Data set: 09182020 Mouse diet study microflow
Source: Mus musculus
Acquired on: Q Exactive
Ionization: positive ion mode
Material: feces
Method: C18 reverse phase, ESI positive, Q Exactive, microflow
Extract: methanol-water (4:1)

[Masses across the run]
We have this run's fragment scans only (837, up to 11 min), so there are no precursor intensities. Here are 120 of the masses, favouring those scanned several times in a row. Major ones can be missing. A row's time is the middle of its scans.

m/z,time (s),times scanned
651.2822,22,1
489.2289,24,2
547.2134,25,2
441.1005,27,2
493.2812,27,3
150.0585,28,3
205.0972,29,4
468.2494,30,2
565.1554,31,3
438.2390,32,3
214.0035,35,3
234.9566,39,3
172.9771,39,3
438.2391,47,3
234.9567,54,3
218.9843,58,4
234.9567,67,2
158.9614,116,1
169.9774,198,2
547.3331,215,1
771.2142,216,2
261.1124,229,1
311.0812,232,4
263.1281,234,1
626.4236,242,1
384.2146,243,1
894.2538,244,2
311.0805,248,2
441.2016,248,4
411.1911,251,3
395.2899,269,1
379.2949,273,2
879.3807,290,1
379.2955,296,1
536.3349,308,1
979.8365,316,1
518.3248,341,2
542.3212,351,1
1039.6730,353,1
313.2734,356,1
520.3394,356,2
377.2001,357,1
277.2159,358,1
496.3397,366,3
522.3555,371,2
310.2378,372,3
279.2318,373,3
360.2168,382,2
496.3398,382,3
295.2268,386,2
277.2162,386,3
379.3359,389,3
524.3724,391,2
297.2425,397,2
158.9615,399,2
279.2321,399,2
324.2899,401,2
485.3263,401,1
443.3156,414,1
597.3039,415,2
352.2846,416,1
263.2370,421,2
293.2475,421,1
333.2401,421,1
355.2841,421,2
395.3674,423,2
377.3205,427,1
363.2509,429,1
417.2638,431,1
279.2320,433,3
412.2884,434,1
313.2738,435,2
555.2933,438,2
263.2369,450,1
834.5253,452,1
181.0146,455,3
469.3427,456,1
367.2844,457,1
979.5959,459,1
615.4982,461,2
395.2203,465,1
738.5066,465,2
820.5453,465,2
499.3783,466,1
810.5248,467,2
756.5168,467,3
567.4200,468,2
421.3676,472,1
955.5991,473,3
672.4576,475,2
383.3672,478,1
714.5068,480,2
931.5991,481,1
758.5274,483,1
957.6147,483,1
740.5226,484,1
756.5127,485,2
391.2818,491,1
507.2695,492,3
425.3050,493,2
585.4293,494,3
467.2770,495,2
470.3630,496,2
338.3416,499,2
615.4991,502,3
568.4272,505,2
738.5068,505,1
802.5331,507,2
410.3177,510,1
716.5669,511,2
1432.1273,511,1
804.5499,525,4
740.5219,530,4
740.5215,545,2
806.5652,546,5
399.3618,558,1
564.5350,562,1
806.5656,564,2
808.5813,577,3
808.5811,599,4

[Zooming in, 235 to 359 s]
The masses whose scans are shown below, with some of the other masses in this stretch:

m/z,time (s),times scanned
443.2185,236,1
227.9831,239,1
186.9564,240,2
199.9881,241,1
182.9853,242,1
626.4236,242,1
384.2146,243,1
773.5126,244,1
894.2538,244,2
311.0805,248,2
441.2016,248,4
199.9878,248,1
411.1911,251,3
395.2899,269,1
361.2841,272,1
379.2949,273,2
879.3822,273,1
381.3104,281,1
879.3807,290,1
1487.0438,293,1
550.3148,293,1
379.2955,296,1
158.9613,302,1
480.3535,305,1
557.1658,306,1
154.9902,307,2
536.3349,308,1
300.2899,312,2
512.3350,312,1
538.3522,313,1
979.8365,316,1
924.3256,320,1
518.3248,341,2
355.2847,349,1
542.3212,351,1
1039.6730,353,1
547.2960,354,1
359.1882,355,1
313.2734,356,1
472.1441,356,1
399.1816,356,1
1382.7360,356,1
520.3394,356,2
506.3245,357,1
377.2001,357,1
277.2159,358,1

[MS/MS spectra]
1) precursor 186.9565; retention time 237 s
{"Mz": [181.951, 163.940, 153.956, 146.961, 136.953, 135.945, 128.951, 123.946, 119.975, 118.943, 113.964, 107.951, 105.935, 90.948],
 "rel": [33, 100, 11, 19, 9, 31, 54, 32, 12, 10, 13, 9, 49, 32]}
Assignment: Reads as inorganic or metal-containing ion.

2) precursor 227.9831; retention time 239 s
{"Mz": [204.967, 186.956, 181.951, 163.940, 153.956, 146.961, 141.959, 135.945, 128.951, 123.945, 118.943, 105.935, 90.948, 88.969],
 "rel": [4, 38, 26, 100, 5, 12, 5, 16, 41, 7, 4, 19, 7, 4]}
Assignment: Reads as inorganic or metal-containing ion.

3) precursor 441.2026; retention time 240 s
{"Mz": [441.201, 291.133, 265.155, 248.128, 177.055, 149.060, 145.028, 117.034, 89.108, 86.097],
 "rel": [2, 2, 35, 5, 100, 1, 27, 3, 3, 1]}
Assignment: [M+H]+ of Diferuloyl putrescine (C24H28N2O6); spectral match. COc1cc(C=CC(=O)NCCCCNC(=O)C=Cc2ccc(O)c(OC)c2)ccc1O.
Fragment ions: 117.034: C8H5O+; 145.028: C9H5O2+; 149.060: C9H9O2+ (piece *C=Cc1ccc(O)c(OC)c1); 177.055: C10H9O3+ feruloyl acylium; 248.128: C14H18NO3+ (piece *CCCCNC(=O)C=Cc1ccc(O)c(OC)c1); 265.155: C14H21N2O3+ (piece *NCCCCNC(=O)C=Cc1ccc(O)c(OC)c1); 441.201: precursor

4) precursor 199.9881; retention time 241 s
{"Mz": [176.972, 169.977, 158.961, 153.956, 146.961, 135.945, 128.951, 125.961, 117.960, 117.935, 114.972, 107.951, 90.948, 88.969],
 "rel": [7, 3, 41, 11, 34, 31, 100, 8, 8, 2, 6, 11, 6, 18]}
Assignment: Reads as inorganic or metal-containing ion.

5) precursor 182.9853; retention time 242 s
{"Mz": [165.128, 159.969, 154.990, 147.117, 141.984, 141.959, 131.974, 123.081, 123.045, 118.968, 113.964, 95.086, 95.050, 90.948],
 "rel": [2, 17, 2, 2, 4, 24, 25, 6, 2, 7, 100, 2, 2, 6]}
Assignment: Reads as inorganic or metal-containing ion.

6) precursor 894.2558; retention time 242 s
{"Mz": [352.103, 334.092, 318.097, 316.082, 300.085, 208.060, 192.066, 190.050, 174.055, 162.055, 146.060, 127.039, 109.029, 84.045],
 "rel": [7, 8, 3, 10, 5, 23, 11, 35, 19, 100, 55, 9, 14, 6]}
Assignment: Fragments with one fitting formula: 146.060 C9H8NO+, 127.039 C6H7O3+, 109.029 C6H5O2+, 84.045 C4H6NO+.

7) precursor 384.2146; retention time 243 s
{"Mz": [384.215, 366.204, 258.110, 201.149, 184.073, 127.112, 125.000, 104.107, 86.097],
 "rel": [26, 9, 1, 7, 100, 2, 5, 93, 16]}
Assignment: A weak lead: LPC 8:0, C16H34NO7P, [M+H]+.
Fragment ions: 86.097: C5H12N+; 104.107: C5H14NO+; 125.000: C2H6O4P+; 184.073: C5H15NO4P+; 201.149: C11H21O3+ loss of C5H14NO4P; 366.204: C16H33NO6P+ loss of H2O; 384.215: precursor

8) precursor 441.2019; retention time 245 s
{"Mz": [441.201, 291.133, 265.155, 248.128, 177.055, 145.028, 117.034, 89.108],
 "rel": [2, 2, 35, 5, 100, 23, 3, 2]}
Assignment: Formula C24H28N2O6, ion [M+H]+. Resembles Diferuloyl putrescine (COc1cc(C=CC(=O)NCCCCNC(=O)C=Cc2ccc(O)c(OC)c2)ccc1O) but not peak for peak; possibly an isomer. (Benzenoids / Phenols).
Fragment ions: 117.034: C8H5O+; 145.028: C9H5O2+; 177.055: C10H9O3+; 248.128: C14H18NO3+ loss of C10H11NO3; 265.155: C14H21N2O3+ loss of C10H8O3; 441.201: precursor

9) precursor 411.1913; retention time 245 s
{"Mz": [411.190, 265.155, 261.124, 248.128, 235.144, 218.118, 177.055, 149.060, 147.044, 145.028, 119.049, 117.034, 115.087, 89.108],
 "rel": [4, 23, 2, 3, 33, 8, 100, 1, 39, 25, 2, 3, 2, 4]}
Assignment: Likely COc1cc(C=CC(=O)NCCCCNC(=O)C=Cc2ccc(O)cc2)ccc1O (C23H26N2O5, [M+H]+).
Fragment ions: 145.028: C9H5O2+; 147.044: C9H7O2+ coumaroyl acylium; 177.055: C10H9O3+ feruloyl acylium; 218.118: C13H16NO2+ (piece *CCCCNC(=O)C=Cc1ccc(O)cc1); 235.144: C13H19N2O2+ (piece *NCCCCNC(=O)C=Cc1ccc(O)cc1); 265.155: C14H21N2O3+ loss of C9H6O2; 411.190: precursor
Ranked candidates for C23H26N2O5 [M+H]+: 73% COc1cc(C=CC(=O)NCCCCNC(=O)C=Cc2ccc(O)cc2)ccc1O; 4% Coumaroyl feruloylputrescine, COc1cc(C=CC(=O)N(CCCCN)C(=O)C=Cc2ccc(O)cc2)ccc1O; 23% not listed

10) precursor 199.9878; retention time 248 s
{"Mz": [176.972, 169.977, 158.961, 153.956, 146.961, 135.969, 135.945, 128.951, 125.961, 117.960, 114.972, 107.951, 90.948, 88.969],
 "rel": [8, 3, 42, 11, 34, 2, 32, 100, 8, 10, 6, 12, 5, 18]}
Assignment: Reads as inorganic or metal-containing ion.

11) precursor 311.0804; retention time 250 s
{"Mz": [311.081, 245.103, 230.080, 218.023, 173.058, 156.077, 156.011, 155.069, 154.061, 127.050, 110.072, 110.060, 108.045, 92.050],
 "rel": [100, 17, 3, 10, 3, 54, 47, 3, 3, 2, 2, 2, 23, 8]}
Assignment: Neutral formula C12H14N4O4S ([M+H]+); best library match Sulfadimethoxine, SMILES COc1cc(NS(=O)(=O)c2ccc(N)cc2)nc(OC)n1. (Benzene and substituted derivatives).
Fragment ions: 92.050: C6H6N+ (piece *c1ccc(N)cc1); 108.045: C6H6NO+; 110.060: C6H8NO+; 127.050: C5H7N2O2+ loss of C7H8N2O2S; 154.061: C6H8N3O2+ (piece *Nc1cc(OC)nc(OC)n1); 156.011: C6H6NO2S+ (piece *S(=O)(=O)c1ccc(N)cc1); 156.077: C6H10N3O2+ (piece *Nc1cc(OC)nc(OC)n1); 218.023: C6H8N3O4S+ (piece *S(=O)(=O)Nc1cc(OC)nc(OC)n1); 245.103: C12H13N4O2+ loss of H2O2S; 311.081: precursor

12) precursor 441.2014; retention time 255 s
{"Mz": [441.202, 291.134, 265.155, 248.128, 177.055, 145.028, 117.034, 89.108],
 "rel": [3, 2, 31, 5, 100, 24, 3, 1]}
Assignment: Best structure, with high confidence: Diferuloyl putrescine, COc1cc(C=CC(=O)NCCCCNC(=O)C=Cc2ccc(O)c(OC)c2)ccc1O (C24H28N2O6, [M+H]+). Class: Cinnamic acids and derivatives.
Fragment ions: 145.028: C9H5O2+; 177.055: C10H9O3+ feruloyl acylium; 248.128: C14H18NO3+ (piece *CCCCNC(=O)C=Cc1ccc(O)c(OC)c1); 441.202: precursor
Ranked candidates for C24H28N2O6 [M+H]+: 95% Diferuloyl putrescine, COc1cc(C=CC(=O)NCCCCNC(=O)C=Cc2ccc(O)c(OC)c2)ccc1O; 5% not listed

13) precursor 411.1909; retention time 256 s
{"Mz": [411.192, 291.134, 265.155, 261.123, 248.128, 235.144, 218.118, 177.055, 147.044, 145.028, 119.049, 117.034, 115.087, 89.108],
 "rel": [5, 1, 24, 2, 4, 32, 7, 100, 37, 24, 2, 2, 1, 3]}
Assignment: Likely COc1cc(C=CC(=O)NCCCCNC(=O)C=Cc2ccc(O)cc2)ccc1O (C23H26N2O5, [M+H]+). Class: Cinnamic acids and derivatives.
Fragment ions: 145.028: C9H5O2+; 147.044: C9H7O2+ coumaroyl acylium; 177.055: C10H9O3+ feruloyl acylium; 218.118: C13H16NO2+ (piece *CCCCNC(=O)C=Cc1ccc(O)cc1); 235.144: C13H19N2O2+ (piece *NCCCCNC(=O)C=Cc1ccc(O)cc1); 265.155: C14H21N2O3+ loss of C9H6O2; 411.192: precursor
Ranked candidates for C23H26N2O5 [M+H]+: 73% COc1cc(C=CC(=O)NCCCCNC(=O)C=Cc2ccc(O)cc2)ccc1O; 4% Coumaroyl feruloylputrescine, COc1cc(C=CC(=O)N(CCCCN)C(=O)C=Cc2ccc(O)cc2)ccc1O; 23% not listed

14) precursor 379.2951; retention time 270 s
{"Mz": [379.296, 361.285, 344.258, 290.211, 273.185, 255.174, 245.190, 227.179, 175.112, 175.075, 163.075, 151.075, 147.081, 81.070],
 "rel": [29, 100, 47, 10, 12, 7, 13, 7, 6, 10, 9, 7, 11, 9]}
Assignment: Ion C22H39N2O3+, likely [M+H]+ of C22H38N2O3; structure open.
Fragment ions: 81.070: C6H9+; 147.081: C10H11O+; 151.075: C9H11O2+; 163.075: C10H11O2+; 175.075: C11H11O2+; 175.112: C12H15O+; 245.190: C17H25O+ loss of C5H14N2O2; 344.258: C22H34NO2+ loss of H2O + NH3; 361.285: C22H37N2O2+ loss of H2O; 379.296: precursor

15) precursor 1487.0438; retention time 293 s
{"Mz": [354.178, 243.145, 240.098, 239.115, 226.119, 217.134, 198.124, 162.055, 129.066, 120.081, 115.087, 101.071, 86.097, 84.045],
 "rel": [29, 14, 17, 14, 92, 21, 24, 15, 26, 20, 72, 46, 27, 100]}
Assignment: Fragments with one fitting formula: 129.066 C5H9N2O2+, 120.081 C8H10N+, 115.087 C5H11N2O+, 101.071 C4H9N2O+, 86.097 C5H12N+, 84.045 C4H6NO+. Often a marker: 120.081 (phenylalanine immonium), 86.097 (leucine or isoleucine immonium), 84.045 (glutamate or glutamine fragment); isomers are possible.

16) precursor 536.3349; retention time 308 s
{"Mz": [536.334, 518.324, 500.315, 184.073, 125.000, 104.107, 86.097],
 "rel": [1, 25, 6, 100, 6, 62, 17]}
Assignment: A weak lead: LPC 18:2;O, C26H50NO8P, [M+H]+.
Fragment ions: 86.097: C5H12N+; 104.107: C5H14NO+; 125.000: C2H6O4P+; 184.073: C5H15NO4P+; 500.315: C26H47NO6P+ loss of 2 H2O; 518.324: C26H49NO7P+ loss of H2O; 536.334: precursor

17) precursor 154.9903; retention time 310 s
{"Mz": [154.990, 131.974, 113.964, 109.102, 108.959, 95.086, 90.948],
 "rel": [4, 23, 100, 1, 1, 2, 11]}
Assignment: Reads as inorganic or metal-containing ion.

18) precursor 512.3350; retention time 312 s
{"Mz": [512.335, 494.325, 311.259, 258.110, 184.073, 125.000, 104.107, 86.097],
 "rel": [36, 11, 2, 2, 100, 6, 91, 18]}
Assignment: A weak lead: LPC 16:0;O, C24H50NO8P, [M+H]+.
Fragment ions: 86.097: C5H12N+; 104.107: C5H14NO+; 125.000: C2H6O4P+; 184.073: C5H15NO4P+; 494.325: C24H49NO7P+ loss of H2O; 512.335: precursor

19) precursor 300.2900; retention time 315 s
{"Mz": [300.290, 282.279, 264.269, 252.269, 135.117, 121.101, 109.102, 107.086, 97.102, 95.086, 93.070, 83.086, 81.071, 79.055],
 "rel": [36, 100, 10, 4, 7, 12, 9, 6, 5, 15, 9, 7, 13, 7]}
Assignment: Ion formula C18H38NO2+; adduct and structure open.
Fragment ions: 79.055: C6H7+; 81.071: C6H9+; 83.086: C6H11+; 93.070: C7H9+; 95.086: C7H11+; 97.102: C7H13+; 107.086: C8H11+; 109.102: C8H13+; 135.117: C10H15+; 252.269: C17H34N+ loss of CH4O2; 264.269: C18H34N+ loss of 2 H2O; 282.279: C18H36NO+ loss of H2O; 300.290: precursor

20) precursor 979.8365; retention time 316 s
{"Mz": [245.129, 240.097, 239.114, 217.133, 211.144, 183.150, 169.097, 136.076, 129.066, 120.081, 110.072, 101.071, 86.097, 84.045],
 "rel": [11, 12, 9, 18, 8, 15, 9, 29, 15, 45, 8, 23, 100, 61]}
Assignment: Fragments with one fitting formula: 136.076 C8H10NO+, 129.066 C5H9N2O2+, 120.081 C8H10N+, 110.072 C5H8N3+, 101.071 C4H9N2O+, 86.097 C5H12N+, 84.045 C4H6NO+. Often a marker: 136.076 (tyrosine immonium), 120.081 (phenylalanine immonium), 86.097 (leucine or isoleucine immonium); isomers are possible.

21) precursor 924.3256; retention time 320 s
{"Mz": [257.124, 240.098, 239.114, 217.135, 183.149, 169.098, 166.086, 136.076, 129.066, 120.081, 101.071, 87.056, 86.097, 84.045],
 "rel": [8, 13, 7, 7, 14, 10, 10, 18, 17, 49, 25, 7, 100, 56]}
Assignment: Fragments with one fitting formula: 169.098 C8H13N2O2+, 136.076 C8H10NO+, 129.066 C5H9N2O2+, 120.081 C8H10N+, 101.071 C4H9N2O+, 87.056 C3H7N2O+, 86.097 C5H12N+, 84.045 C4H6NO+. Often a marker: 136.076 (tyrosine immonium), 120.081 (phenylalanine immonium), 86.097 (leucine or isoleucine immonium); isomers are possible.

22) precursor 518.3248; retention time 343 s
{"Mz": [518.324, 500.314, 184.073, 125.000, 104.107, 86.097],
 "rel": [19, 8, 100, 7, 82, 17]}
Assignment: LPC 18:3, C26H48NO7P, [M+H]+; lysophosphatidylcholine by its class-specific fragments. Double-bond position and branching are not determined.
Fragment ions: 86.097: C5H12N+; 104.107: C5H14NO+; 125.000: C2H6O4P+; 184.073: C5H15NO4P+; 500.314: C26H47NO6P+ loss of H2O; 518.324: precursor

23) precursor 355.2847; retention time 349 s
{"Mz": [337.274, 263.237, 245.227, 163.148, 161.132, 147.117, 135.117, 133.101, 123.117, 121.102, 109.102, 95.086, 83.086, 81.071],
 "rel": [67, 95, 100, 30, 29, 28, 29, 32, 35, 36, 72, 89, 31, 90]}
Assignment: Ion C21H39O4+, likely [M+H]+ of C21H38O4; structure open.
Fragment ions: 81.071: C6H9+; 83.086: C6H11+; 95.086: C7H11+; 109.102: C8H13+; 123.117: C9H15+; 133.101: C10H13+; 135.117: C10H15+; 147.117: C11H15+; 161.132: C12H17+; 163.148: C12H19+ loss of C9H20O4; 245.227: C18H29+; 263.237: C18H31O+ loss of C3H8O3; 337.274: C21H37O3+ loss of H2O

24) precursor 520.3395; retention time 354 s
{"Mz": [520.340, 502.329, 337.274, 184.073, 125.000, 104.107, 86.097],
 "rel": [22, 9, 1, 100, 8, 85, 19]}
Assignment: Lipid: LPC 18:2 (C26H50NO7P, [M+H]+).
Fragment ions: 86.097: C5H12N+; 104.107: C5H14NO+; 125.000: C2H6O4P+; 184.073: C5H15NO4P+; 502.329: C26H49NO6P+ loss of H2O; 520.340: precursor

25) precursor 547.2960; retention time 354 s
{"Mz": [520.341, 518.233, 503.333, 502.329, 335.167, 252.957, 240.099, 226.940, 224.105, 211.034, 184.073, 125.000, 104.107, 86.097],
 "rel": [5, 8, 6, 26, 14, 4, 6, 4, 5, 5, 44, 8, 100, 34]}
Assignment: Fragments with one fitting formula: 104.107 C5H14NO+, 86.097 C5H12N+. Often a marker: 104.107 (choline); isomers are possible.

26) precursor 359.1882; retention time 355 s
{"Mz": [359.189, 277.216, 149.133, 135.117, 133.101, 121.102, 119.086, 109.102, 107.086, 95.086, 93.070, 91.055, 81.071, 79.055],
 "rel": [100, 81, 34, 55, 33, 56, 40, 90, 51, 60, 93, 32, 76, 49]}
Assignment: Tentative formulas, best first: C18H31O5S+ 0.21. Fragments with one fitting formula: 149.133 C11H17+, 135.117 C10H15+, 133.101 C10H13+, 119.086 C9H11+, 109.102 C8H13+, 107.086 C8H11+, 95.086 C7H11+, 93.070 C7H9+, 91.055 C7H7+, 81.071 C6H9+, 79.055 C6H7+. Often a marker: 91.055 (benzyl or tropylium); isomers are possible.

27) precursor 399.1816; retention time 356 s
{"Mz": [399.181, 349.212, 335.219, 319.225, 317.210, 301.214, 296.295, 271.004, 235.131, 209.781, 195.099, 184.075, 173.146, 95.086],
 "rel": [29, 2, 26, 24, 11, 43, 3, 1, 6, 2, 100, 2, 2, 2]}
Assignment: Tentative formulas, best first: C18H32NaO6S+ 0.09.

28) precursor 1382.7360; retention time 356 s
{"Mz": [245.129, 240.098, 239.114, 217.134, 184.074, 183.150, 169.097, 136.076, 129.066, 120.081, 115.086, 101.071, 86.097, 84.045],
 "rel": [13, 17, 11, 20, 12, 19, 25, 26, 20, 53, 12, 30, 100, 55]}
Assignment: Fragments with one fitting formula: 136.076 C8H10NO+, 129.066 C5H9N2O2+, 120.081 C8H10N+, 101.071 C4H9N2O+, 86.097 C5H12N+, 84.045 C4H6NO+. Often a marker: 136.076 (tyrosine immonium), 120.081 (phenylalanine immonium), 84.045 (glutamate or glutamine fragment); isomers are possible.

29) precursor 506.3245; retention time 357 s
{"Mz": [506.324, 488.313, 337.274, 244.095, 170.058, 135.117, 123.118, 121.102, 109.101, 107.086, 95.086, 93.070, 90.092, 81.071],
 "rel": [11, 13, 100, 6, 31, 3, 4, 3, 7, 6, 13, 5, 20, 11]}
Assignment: Ion C25H49NO7P+, likely [M+H]+ of C25H48NO7P; structure open. Class: Glycerophospholipids.
Fragment ions: 81.071: C6H9+; 90.092: C4H12NO+; 93.070: C7H9+; 95.086: C7H11+; 107.086: C8H11+; 109.101: C8H13+; 170.058: C4H13NO4P+; 244.095: C7H19NO6P+; 337.274: C21H37O3+ loss of C4H12NO4P; 506.324: precursor
Ranked candidates for C25H48NO7P [M+H]+: 25% CCCCCC=CCC=CCCCCCCCC(=O)OC(CO)COP(=O)(O)OCCN(C)C; 12% CCCCCC=CCC=CCCCCCCCC(=O)OCC(O)COP(=O)(O)OCCN(C)C (in silico); 63% not listed

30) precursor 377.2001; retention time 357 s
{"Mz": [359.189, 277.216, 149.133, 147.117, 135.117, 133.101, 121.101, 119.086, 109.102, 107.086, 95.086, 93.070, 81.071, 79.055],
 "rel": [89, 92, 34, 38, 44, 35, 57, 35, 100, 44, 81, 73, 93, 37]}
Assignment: Tentative formulas, best first: C20H30N2O3P+ 0.12; C21H30ClN2O2+ 0.10; C19H29N4O2S+ 0.09. Fragments with one fitting formula: 149.133 C11H17+, 147.117 C11H15+, 135.117 C10H15+, 133.101 C10H13+, 119.086 C9H11+, 109.102 C8H13+, 107.086 C8H11+, 95.086 C7H11+, 93.070 C7H9+, 81.071 C6H9+, 79.055 C6H7+.

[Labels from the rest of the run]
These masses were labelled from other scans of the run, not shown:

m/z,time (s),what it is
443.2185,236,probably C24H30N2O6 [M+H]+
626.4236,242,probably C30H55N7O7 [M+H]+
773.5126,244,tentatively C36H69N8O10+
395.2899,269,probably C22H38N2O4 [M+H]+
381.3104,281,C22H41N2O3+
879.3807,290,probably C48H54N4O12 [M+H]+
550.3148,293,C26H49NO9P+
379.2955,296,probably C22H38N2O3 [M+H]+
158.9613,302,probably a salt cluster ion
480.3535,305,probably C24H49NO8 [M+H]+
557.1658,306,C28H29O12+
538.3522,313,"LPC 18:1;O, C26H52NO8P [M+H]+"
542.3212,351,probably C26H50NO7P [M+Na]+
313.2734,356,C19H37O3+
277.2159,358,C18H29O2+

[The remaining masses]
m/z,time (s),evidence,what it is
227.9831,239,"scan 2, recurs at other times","probably an inorganic or metal-containing ion (perhaps background, or a peak's tail)"
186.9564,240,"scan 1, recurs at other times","probably an inorganic or metal-containing ion (perhaps background, or a peak's tail)"
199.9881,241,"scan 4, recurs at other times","probably an inorganic or metal-containing ion (perhaps background, or a peak's tail)"
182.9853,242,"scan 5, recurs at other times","probably an inorganic or metal-containing ion (perhaps background, or a peak's tail)"
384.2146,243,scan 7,"tentatively LPC 8:0, C16H34NO7P [M+H]+"
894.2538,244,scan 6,unknown
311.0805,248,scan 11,"putatively Sulfadimethoxine, C12H14N4O4S [M+H]+, often an added standard"
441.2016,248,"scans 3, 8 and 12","putatively Diferuloyl putrescine, C24H28N2O6 [M+H]+"
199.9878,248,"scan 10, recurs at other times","probably an inorganic or metal-containing ion (perhaps background, or a peak's tail)"
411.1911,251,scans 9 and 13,"likely COc1cc(C=CC(=O)NCCCCNC(=O)C=Cc2ccc(O)cc2)ccc1O, C23H26N2O5 [M+H]+"
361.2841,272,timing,probably [M+H-H2O]+ of the molecule that gives 379.2949 (C22H38N2O3)
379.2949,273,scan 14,probably C22H38N2O3 [M+H]+
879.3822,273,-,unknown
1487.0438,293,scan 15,unknown
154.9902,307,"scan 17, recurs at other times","probably an inorganic or metal-containing ion (perhaps background, or a peak's tail)"
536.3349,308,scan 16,"tentatively LPC 18:2;O, C26H50NO8P [M+H]+"
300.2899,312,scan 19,C18H38NO2+
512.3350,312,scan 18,"tentatively LPC 16:0;O, C24H50NO8P [M+H]+"
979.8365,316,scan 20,unknown
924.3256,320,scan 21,unknown
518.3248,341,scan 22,"LPC 18:3, C26H48NO7P [M+H]+"
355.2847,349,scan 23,probably C21H38O4 [M+H]+
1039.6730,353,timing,probably [2M+H]+ of the molecule that gives 520.3394 (LPC 18:2)
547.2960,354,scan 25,unknown
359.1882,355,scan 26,unknown
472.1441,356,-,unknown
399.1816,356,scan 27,unknown
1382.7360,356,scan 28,unknown
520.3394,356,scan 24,"LPC 18:2, C26H50NO7P [M+H]+"
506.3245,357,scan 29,probably C25H48NO7P [M+H]+
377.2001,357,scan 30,unknown

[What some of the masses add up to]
- At 273 s, 2 masses probably come from one molecule, C22H38N2O3: 379.2949 [M+H]+ and 361.2841 [M+H-H2O]+.
- At 356 s, 2 masses probably come from one molecule, LPC 18:2 (C26H50NO7P): 520.3394 [M+H]+ and 1039.6730 [2M+H]+.